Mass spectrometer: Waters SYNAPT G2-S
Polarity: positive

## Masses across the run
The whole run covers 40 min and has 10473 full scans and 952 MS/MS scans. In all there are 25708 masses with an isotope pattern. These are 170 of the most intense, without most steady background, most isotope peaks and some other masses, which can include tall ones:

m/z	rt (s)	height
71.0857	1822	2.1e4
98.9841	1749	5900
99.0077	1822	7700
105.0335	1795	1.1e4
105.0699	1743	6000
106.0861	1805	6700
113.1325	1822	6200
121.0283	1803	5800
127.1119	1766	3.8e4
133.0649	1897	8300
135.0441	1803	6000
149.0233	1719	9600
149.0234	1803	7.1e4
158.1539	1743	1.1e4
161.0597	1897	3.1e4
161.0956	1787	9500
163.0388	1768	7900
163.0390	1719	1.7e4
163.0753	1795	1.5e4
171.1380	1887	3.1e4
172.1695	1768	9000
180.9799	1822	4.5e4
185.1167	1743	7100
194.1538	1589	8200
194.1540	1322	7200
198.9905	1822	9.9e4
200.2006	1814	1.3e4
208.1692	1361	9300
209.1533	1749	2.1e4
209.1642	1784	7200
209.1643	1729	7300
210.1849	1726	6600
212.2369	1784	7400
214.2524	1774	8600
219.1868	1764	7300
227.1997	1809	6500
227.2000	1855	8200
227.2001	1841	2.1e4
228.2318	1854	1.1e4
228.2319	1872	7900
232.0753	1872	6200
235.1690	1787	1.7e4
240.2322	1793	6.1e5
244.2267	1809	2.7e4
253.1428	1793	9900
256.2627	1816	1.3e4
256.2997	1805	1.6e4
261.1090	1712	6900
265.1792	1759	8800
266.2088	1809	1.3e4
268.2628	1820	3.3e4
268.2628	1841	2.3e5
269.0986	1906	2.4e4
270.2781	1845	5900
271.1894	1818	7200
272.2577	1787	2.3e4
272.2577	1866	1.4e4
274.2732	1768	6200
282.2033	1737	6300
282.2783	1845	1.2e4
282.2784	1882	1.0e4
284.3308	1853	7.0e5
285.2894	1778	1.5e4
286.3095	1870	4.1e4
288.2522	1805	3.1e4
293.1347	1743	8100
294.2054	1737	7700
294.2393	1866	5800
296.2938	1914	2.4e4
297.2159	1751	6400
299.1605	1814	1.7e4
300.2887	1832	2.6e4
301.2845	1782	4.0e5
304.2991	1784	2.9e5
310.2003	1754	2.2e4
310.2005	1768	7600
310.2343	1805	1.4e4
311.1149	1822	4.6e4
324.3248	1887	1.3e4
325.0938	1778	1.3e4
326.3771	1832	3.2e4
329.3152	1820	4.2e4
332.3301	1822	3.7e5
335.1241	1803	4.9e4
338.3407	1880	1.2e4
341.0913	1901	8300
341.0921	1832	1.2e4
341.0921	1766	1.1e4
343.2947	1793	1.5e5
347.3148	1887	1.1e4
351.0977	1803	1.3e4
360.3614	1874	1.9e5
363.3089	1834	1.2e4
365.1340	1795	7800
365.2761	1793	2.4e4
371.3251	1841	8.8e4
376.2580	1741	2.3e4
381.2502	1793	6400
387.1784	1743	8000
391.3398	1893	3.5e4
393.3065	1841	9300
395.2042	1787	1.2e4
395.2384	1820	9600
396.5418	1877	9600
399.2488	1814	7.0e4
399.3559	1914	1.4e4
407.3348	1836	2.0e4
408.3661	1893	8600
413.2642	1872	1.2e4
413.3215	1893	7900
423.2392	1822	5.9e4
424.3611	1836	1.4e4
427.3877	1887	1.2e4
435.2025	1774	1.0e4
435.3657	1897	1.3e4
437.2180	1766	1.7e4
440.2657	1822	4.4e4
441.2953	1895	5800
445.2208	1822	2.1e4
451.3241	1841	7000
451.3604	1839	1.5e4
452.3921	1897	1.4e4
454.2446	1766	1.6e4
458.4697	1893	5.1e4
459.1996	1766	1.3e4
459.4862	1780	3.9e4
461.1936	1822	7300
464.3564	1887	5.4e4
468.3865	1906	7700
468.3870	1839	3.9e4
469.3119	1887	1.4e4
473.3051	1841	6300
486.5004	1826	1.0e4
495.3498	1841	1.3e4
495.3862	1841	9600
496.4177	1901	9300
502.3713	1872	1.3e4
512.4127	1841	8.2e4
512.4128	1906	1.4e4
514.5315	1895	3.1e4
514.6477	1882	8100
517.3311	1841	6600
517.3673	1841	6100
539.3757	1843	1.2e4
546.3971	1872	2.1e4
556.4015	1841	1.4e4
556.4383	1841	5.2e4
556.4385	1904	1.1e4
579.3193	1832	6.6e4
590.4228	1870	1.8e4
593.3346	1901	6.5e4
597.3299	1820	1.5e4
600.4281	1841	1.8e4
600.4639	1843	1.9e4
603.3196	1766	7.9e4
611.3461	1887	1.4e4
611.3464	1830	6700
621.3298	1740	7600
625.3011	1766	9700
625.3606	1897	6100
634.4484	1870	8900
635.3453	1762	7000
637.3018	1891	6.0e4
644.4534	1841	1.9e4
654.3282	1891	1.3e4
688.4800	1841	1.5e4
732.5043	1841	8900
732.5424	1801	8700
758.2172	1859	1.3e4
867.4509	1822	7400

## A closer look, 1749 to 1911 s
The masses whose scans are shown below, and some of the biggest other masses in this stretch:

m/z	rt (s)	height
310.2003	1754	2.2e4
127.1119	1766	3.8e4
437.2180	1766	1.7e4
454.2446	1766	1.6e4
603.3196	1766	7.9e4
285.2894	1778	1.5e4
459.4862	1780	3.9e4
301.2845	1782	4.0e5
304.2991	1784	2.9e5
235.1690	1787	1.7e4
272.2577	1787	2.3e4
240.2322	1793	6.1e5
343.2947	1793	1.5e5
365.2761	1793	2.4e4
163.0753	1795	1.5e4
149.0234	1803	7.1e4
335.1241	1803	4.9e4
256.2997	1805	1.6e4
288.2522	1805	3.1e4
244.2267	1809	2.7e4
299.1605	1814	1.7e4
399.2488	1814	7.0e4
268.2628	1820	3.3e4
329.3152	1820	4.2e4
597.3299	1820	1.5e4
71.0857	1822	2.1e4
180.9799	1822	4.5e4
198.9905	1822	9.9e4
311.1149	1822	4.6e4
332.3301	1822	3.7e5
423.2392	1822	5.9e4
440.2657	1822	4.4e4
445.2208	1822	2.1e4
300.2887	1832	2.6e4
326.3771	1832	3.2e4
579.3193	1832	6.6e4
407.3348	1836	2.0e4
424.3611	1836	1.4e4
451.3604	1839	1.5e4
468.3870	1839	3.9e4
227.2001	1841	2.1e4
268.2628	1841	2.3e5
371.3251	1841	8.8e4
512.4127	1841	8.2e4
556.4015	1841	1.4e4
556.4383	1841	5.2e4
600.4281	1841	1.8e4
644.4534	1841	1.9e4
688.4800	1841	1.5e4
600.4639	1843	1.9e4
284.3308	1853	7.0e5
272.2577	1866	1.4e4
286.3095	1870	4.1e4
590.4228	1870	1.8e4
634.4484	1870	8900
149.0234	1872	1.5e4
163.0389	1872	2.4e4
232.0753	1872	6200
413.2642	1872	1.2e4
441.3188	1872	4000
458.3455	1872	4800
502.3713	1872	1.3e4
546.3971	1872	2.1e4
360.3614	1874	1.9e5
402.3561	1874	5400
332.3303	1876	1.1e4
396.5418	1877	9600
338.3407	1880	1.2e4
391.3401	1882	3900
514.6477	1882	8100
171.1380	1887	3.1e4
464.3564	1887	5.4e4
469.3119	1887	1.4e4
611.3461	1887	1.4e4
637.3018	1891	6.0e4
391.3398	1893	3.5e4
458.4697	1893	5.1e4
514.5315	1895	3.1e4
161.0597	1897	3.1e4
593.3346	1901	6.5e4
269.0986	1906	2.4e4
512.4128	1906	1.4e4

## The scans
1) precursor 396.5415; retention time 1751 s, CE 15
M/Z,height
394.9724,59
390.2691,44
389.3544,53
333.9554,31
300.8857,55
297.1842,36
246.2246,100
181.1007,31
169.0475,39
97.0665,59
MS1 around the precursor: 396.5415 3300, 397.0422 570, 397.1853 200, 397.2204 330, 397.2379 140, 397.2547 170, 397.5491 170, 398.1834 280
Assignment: Unassigned.

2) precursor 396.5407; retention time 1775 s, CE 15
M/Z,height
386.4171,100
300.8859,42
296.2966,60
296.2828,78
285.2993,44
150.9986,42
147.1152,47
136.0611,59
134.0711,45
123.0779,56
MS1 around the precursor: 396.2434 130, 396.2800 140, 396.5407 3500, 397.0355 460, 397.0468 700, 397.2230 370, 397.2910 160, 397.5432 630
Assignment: No confident match or formula.

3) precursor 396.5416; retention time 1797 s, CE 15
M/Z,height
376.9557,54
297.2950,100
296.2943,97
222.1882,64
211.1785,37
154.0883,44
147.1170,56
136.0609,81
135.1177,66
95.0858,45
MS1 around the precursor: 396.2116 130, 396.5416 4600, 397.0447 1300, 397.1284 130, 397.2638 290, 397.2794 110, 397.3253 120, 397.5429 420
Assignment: By mass alone: 135.1177 C10H15+, 95.0858 C7H11+.

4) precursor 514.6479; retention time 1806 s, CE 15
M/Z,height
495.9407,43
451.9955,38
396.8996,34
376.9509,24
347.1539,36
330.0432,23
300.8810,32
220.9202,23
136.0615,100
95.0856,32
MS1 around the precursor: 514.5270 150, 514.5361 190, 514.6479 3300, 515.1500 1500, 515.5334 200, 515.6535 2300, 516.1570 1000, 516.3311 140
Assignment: By mass alone: 95.0856 C7H11+.

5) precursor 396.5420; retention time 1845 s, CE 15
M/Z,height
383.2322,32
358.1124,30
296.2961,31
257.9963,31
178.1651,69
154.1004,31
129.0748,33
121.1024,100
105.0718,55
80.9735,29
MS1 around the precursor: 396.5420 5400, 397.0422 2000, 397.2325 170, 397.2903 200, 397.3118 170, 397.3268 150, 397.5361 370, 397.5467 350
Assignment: By mass alone: 121.1024 C9H13+.

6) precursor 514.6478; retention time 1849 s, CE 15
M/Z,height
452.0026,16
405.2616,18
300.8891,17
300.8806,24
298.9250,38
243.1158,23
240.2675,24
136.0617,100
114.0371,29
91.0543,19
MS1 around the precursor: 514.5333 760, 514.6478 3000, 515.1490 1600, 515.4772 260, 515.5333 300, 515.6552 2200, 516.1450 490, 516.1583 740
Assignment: Not annotated. The spectrum may be mixed.

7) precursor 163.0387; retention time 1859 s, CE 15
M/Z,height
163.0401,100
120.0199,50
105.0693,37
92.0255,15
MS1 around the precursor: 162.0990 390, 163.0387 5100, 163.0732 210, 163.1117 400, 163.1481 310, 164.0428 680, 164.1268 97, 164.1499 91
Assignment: Ion formula C9H7O3+; adduct and structure open. Estimated probability 0.91.
Candidates, with the chance of each:
  18% 3,11-dioxatricyclo[6.2.1.02,7]undeca-1,7,9-trien-5-one, O=C1COc2c(c3ccc2o3)C1 as [M+H]+
  7% methyl 4-formylcyclohexa-1,3-dien-5-yne-1-carboxylate, COC(=O)c1c#cc(C=O)cc1 as [M+H]+
  7% Syringic acid, COc1cc(C(=O)O)cc(OC)c1O as [M+H-2H2O]+
  68% not listed

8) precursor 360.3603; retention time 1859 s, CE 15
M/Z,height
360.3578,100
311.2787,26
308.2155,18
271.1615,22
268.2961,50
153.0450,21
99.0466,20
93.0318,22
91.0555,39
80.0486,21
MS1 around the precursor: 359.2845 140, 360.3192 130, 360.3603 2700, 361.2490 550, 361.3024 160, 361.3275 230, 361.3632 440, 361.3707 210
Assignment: [M]+ of C25H46N; a weak lead is Cetalkonium, CCCCCCCCCCCCCCCC[N+](C)(C)Cc1ccccc1 or something close to it.

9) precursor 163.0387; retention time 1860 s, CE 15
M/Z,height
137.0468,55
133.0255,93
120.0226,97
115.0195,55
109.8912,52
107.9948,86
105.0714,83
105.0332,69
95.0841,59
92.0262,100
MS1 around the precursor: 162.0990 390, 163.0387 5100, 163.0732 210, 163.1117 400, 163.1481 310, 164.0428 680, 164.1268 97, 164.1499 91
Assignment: Best ion formula, uncertain: C9H7O3+. This scan alone may not settle the call. Much of the strong signal is not assigned to this ion.

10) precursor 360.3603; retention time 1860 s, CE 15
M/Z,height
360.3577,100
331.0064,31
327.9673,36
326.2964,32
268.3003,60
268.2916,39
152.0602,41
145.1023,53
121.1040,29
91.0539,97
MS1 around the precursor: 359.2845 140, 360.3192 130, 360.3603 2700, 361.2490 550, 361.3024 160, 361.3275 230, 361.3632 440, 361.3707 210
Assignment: [M]+ of C25H46N; a weak lead is Cetalkonium, CCCCCCCCCCCCCCCC[N+](C)(C)Cc1ccccc1 or something close to it. Much of the strong signal is not assigned to this ion.

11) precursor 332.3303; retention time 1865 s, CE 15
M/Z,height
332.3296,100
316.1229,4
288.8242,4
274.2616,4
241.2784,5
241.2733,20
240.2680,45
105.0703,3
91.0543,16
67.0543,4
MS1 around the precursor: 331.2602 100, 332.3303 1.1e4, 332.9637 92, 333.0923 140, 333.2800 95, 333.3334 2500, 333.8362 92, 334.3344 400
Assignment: [M]+ of C23H42N; a weak lead is Benzyl-dimethyl-tetradecylammonium, CCCCCCCCCCCCCC[N+](C)(C)Cc1ccccc1 or something close to it. Estimated probability 0.62. Likely class: Benzene and substituted derivatives.
Peak assignments:
  67.0543 C5H7+
  91.0543 C7H7+
  105.0703 C8H9+
  240.2680 C16H34N+ (C7H8 lost)
  332.3296 C23H42N+ (precursor)

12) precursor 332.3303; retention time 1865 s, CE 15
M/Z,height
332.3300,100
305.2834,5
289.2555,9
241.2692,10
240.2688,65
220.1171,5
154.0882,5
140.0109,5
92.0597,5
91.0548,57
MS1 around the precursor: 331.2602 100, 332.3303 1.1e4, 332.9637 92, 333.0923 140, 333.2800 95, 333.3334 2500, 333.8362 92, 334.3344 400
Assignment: [M]+ of C23H42N; a weak lead is Benzyl-dimethyl-tetradecylammonium, CCCCCCCCCCCCCC[N+](C)(C)Cc1ccccc1 or something close to it. This scan alone may not settle the call. Estimated probability 0.58.
Peak assignments:
  91.0548 C7H7+
  240.2688 C16H34N+ (C7H8 lost)
  332.3300 C23H42N+ (precursor)

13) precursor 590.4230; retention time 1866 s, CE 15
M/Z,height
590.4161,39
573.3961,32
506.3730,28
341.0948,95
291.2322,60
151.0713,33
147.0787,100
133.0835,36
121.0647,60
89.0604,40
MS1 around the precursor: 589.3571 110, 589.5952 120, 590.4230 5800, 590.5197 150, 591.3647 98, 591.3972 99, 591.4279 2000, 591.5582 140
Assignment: Best ion formula, uncertain: C31H60NO9+. Estimated probability 0.57.
Peak assignments:
  121.0647 C8H9O+
  147.0787 C10H11O+
  291.2322 C19H31O2+
  573.3961 C31H57O9+ (NH3 lost)

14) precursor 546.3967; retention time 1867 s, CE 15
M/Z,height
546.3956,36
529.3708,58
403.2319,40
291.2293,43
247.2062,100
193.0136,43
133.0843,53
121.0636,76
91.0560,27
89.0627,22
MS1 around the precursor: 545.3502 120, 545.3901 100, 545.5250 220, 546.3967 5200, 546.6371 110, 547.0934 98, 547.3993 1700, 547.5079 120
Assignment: Best ion formula, uncertain: C29H56NO8+. This scan alone may not settle the call. Estimated probability 0.75.
Peak assignments:
  121.0636 C8H9O+
  193.0136 C9H5O5+
  247.2062 C17H27O+
  291.2293 C19H31O2+
  403.2319 C20H35O8+
  529.3708 C29H53O8+ (NH3 lost)
  546.3956 C29H56NO8+ (precursor)
Candidates for C29H52O8 [M+NH4]+, with the chance of each:
  28% CCCCCCCCCc1ccc(OCCOCCOCCOCCOCCOCCOCCO)cc1
  72% not listed

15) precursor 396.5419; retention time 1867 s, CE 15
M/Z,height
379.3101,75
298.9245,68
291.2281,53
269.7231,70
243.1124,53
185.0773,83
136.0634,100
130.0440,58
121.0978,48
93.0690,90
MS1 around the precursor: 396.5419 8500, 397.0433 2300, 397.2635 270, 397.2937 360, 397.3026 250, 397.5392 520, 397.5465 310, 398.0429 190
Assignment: No annotation.

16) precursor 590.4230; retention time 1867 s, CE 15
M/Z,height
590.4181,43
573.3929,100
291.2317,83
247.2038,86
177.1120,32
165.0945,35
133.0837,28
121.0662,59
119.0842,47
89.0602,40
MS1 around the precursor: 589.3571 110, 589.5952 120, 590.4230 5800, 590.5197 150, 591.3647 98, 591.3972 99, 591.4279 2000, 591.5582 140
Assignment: Tentatively CCCCCCCCCc1ccc(OCCOCCOCCOCCOCCOCCOCCOCCO)cc1 (C31H56O9, [M+NH4]+). Estimated probability 0.51.
Peak assignments:
  119.0842 C9H11+
  247.2038 C17H27O+
  291.2317 C19H31O2+
  573.3929 C31H57O9+ (NH3 lost)
  590.4181 C31H60NO9+ (precursor)
Candidates for C31H56O9 [M+NH4]+, with the chance of each:
  51% CCCCCCCCCc1ccc(OCCOCCOCCOCCOCCOCCOCCOCCO)cc1
  49% not listed

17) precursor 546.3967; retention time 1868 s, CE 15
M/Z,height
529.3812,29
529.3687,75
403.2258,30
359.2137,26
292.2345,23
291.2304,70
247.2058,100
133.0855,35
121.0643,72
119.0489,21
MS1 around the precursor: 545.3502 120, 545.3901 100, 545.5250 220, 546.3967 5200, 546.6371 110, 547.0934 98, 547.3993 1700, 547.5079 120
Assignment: Best ion formula, uncertain: C29H56NO8+. This scan alone may not settle the call. Estimated probability 0.76.
Peak assignments:
  119.0489 C8H7O+
  121.0643 C8H9O+
  247.2058 C17H27O+
  291.2304 C19H31O2+
  529.3687 C29H53O8+ (NH3 lost)
Candidates for C29H52O8 [M+NH4]+, with the chance of each:
  28% CCCCCCCCCc1ccc(OCCOCCOCCOCCOCCOCCOCCO)cc1
  72% not listed

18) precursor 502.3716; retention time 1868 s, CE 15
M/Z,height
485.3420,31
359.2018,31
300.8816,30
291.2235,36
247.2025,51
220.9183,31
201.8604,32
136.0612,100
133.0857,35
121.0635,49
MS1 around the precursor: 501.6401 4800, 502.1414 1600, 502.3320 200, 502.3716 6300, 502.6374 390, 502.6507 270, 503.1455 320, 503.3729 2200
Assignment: Best ion formula, uncertain: C27H52NO7+. The call may need more than this one scan. Much of the strong signal is not assigned to this ion.

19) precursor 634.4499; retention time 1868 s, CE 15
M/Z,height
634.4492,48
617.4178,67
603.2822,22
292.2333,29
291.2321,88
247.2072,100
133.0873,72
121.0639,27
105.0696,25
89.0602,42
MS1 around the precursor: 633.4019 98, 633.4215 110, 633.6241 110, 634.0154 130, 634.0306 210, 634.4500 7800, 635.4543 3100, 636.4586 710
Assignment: Best ion formula, uncertain: C33H64NO10+. Estimated probability 0.90.
Peak assignments:
  89.0602 C4H9O2+
  105.0696 C8H9+
  121.0639 C8H9O+
  247.2072 C17H27O+
  291.2321 C19H31O2+
  617.4178 C33H61O10+ (NH3 lost)
  634.4492 C33H64NO10+ (precursor)

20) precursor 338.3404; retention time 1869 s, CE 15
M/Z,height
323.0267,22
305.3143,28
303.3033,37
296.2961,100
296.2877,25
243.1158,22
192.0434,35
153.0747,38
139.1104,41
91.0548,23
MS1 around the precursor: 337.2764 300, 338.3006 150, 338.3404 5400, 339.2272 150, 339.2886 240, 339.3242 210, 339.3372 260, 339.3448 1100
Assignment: Best ion formula, uncertain: C22H44NO+.

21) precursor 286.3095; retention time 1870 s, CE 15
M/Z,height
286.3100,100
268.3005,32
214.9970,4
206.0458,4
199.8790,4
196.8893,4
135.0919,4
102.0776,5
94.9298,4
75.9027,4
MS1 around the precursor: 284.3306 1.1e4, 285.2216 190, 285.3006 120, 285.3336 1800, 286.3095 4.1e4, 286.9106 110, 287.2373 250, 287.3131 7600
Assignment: Best ion formula, uncertain: C18H40NO+.

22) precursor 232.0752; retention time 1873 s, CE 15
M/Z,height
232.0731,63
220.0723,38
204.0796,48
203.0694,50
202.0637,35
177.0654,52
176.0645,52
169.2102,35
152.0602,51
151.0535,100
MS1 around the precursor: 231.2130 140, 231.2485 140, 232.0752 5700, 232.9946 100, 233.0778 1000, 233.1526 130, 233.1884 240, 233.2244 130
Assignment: Best ion formula, uncertain: C16H10NO+. The call may need more than this one scan. Much of the strong signal is not assigned to this ion.

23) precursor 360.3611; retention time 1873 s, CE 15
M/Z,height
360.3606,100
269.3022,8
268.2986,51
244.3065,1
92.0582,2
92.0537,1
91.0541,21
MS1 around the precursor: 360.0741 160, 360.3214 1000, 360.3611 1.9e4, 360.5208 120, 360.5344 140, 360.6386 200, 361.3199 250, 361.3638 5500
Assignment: [M]+ of C25H46N: Cetalkonium, CCCCCCCCCCCCCCCC[N+](C)(C)Cc1ccccc1, or an isomer much like it. Estimated probability 0.97.
Peak assignments:
  91.0541 C7H7+
  268.2986 C18H38N+ (C7H8 lost)
  360.3606 C25H46N+ (precursor)

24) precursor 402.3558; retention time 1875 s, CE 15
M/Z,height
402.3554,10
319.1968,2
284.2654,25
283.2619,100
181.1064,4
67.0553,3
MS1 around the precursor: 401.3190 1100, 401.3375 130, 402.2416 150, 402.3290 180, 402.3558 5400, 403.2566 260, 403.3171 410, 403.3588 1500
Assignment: [M]+ of C23H48NO4; a weak lead is 2-hexadecanoyloxyethyl-bis(2-hydroxyethyl)-methylazanium, CCCCCCCCCCCCCCCC(=O)OCC[N+](C)(CCO)CCO or something close to it. Estimated probability 0.68.
Peak assignments:
  283.2619 C18H35O2+
  402.3554 C23H48NO4+ (precursor)

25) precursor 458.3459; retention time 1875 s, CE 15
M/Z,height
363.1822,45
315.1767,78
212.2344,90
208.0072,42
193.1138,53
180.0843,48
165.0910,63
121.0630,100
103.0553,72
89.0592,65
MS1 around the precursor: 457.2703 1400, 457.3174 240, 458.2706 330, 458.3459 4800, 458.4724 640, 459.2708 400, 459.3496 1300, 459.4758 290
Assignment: Best ion formula, uncertain: C25H48NO6+. This scan alone may not settle the call. Estimated probability 0.72.
Peak assignments:
  103.0553 C8H7+
  121.0630 C8H9O+
  165.0910 C10H13O2+
  180.0843 C6H14NO5+
  212.2344 C14H30N+
  315.1767 C16H27O6+

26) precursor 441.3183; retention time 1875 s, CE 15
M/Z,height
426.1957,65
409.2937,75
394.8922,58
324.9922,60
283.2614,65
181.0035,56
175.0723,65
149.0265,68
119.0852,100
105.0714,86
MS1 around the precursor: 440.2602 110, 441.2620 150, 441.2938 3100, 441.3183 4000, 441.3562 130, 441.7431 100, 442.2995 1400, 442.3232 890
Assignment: Best ion formula, uncertain: C25H45O6+. Another ion of the same compound would help confirm this. The spectrum may be mixed.

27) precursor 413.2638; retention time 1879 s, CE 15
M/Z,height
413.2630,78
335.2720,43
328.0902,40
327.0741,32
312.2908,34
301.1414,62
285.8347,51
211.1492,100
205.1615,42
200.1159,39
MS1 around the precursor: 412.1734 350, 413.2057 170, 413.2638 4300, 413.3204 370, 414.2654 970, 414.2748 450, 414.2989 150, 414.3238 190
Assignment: Best ion formula, uncertain: C21H37N2O6+. The call may need more than this one scan.

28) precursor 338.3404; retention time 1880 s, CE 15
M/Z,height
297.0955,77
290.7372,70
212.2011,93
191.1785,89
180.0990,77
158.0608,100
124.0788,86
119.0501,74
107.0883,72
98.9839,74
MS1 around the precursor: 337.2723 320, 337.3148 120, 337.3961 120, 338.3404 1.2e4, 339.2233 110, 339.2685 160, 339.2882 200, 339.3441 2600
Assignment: Best ion formula, uncertain: C22H44NO+. The call may need more than this one scan. Much of the strong signal is not assigned to this ion.

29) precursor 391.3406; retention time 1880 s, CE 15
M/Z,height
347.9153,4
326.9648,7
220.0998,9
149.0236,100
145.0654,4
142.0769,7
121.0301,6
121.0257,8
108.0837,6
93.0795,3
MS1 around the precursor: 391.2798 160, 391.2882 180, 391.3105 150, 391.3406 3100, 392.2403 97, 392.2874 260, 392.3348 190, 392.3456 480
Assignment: Best ion formula, uncertain: C22H47O5+. The call may need more than this one scan.

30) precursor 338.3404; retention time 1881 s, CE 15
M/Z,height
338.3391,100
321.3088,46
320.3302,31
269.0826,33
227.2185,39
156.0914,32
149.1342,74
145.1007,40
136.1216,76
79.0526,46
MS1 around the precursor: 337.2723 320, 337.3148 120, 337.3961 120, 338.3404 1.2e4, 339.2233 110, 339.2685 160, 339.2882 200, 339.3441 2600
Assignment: Best ion formula, uncertain: C22H44NO+. The call may need more than this one scan. Much of the strong signal is not assigned to this ion.

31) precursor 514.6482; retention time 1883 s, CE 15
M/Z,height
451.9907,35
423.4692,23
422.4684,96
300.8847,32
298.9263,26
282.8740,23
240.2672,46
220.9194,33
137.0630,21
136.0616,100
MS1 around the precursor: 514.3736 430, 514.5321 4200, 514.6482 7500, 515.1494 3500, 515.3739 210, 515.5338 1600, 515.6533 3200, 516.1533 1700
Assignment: Likely multiply charged ion. Another ion of the same compound would help confirm this. Estimated probability 0.90. The spectrum may be mixed.

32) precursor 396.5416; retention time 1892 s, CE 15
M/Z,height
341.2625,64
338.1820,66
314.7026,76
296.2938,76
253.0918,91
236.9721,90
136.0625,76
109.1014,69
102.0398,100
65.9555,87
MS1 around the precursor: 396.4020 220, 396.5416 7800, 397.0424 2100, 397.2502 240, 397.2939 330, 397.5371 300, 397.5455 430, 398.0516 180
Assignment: By mass alone: 109.1014 C8H13+.

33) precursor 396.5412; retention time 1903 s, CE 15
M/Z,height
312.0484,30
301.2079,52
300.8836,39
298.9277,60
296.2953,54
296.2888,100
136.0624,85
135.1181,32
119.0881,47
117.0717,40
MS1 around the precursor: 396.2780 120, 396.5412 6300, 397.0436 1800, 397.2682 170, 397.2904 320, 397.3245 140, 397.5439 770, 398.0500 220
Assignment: By mass alone: 135.1181 C10H15+.

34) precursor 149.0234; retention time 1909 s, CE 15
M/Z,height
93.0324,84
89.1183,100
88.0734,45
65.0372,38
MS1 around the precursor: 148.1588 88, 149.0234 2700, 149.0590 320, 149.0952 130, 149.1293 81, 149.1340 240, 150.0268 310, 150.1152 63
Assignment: Best ion formula, uncertain: C8H5O3+. Much of the strong signal is not assigned to this ion.

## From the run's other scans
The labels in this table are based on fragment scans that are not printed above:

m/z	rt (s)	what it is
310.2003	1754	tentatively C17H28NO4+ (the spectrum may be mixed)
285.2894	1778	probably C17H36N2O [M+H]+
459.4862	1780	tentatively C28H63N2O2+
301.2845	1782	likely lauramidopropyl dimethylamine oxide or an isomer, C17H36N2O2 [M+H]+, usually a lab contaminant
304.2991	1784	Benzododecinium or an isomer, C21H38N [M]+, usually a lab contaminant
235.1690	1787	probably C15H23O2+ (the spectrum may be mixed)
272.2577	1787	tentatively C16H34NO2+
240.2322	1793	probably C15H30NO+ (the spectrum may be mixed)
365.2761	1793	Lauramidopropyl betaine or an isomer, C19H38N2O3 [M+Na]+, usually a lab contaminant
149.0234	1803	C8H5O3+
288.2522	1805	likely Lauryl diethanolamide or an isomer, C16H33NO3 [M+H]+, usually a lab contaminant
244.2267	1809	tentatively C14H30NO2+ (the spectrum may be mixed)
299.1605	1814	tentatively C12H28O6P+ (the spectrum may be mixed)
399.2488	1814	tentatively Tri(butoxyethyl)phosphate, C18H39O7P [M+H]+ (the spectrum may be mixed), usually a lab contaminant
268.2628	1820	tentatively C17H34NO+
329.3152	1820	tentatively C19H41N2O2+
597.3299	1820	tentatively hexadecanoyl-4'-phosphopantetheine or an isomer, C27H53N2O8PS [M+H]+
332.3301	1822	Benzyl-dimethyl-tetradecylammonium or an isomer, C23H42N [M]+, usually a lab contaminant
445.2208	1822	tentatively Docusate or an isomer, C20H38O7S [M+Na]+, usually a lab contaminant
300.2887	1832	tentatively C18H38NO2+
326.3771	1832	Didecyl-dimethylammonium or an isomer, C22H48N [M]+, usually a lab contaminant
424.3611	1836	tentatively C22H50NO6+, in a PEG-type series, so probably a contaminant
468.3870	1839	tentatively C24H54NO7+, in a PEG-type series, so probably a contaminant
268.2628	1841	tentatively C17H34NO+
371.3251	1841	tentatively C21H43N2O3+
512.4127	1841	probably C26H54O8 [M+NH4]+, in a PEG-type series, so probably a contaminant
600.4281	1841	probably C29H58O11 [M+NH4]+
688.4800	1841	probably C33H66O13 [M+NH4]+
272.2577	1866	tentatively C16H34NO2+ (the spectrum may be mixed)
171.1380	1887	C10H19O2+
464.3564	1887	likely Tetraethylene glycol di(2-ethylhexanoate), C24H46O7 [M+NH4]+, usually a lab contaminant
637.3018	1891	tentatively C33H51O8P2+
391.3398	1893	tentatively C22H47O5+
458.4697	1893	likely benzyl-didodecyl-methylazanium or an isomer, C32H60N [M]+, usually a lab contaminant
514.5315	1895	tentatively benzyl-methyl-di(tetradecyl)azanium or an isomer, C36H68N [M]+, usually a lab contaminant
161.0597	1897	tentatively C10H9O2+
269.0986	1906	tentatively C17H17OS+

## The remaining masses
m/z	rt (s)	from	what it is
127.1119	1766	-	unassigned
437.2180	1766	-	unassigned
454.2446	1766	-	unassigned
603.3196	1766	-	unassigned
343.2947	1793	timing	probably [M+H]+ of the molecule that gives 365.2761 (Lauramidopropyl betaine or an isomer), usually a lab contaminant
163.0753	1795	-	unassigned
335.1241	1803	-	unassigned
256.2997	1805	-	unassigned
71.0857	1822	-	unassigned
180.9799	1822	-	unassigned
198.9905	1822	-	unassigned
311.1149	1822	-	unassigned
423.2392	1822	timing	probably [M+H]+ of the molecule that gives 445.2208 (tentatively Docusate or an isomer), usually a lab contaminant
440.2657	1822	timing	probably [M+NH4]+ of the molecule that gives 445.2208 (tentatively Docusate or an isomer), usually a lab contaminant
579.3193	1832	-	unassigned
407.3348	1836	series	probably a PEG-type polymer or detergent, one of a series with steps of C2H4O
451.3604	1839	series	probably a PEG-type polymer or detergent, one of a series with steps of C2H4O
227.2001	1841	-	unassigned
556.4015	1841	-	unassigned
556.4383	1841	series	probably a PEG-type polymer or detergent, one of a series with steps of C2H4O
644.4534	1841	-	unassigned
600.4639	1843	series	probably a PEG-type polymer or detergent, one of a series with steps of C2H4O
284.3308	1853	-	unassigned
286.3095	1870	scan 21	tentatively C18H40NO+
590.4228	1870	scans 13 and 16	tentatively CCCCCCCCCc1ccc(OCCOCCOCCOCCOCCOCCOCCOCCO)cc1, C31H56O9 [M+NH4]+, usually a lab contaminant
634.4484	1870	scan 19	tentatively C33H64NO10+, in a PEG-type series, so probably a contaminant
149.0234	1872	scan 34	tentatively C8H5O3+ (the spectrum may be mixed)
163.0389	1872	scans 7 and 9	C9H7O3+
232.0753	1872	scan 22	tentatively C16H10NO+ (the spectrum may be mixed)
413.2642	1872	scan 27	tentatively C21H37N2O6+
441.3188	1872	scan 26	tentatively C25H45O6+ (the spectrum may be mixed), in a PEG-type series, so probably a contaminant
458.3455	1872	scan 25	tentatively C25H48NO6+, in a PEG-type series, so probably a contaminant
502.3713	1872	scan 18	tentatively C27H52NO7+ (the spectrum may be mixed), in a PEG-type series, so probably a contaminant
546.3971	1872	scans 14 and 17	tentatively C29H56NO8+, in a PEG-type series, so probably a contaminant
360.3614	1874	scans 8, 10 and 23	Cetalkonium or an isomer, C25H46N [M]+, usually a lab contaminant
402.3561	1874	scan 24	tentatively 2-hexadecanoyloxyethyl-bis(2-hydroxyethyl)-methylazanium or an isomer, C23H48NO4 [M]+, usually a lab contaminant
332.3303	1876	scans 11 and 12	tentatively Benzyl-dimethyl-tetradecylammonium or an isomer, C23H42N [M]+, usually a lab contaminant
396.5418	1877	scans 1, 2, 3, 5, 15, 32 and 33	unassigned
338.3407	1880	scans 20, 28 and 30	tentatively C22H44NO+
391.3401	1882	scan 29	tentatively C22H47O5+
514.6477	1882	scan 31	probably a multiply charged ion
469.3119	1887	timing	probably [M+Na]+ of the molecule that gives 464.3564 (likely Tetraethylene glycol di(2-ethylhexanoate)), usually a lab contaminant
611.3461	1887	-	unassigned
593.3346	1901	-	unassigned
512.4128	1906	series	probably a PEG-type polymer or detergent, one of a series with steps of C2H4O

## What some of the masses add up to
- At 1793 s, 2 masses probably come from one molecule, Lauramidopropyl betaine or an isomer (C19H38N2O3), usually a lab contaminant: 365.2761 [M+Na]+ and 343.2947 [M+H]+.
- At 1822 s, 3 masses probably come from one molecule, tentatively Docusate or an isomer (C20H38O7S), usually a lab contaminant: 445.2208 [M+Na]+, 423.2392 [M+H]+ and 440.2657 [M+NH4]+.
- At 1887 s, 2 masses probably come from one molecule, likely Tetraethylene glycol di(2-ethylhexanoate) (C24H46O7), usually a lab contaminant: 464.3564 [M+NH4]+ and 469.3119 [M+Na]+.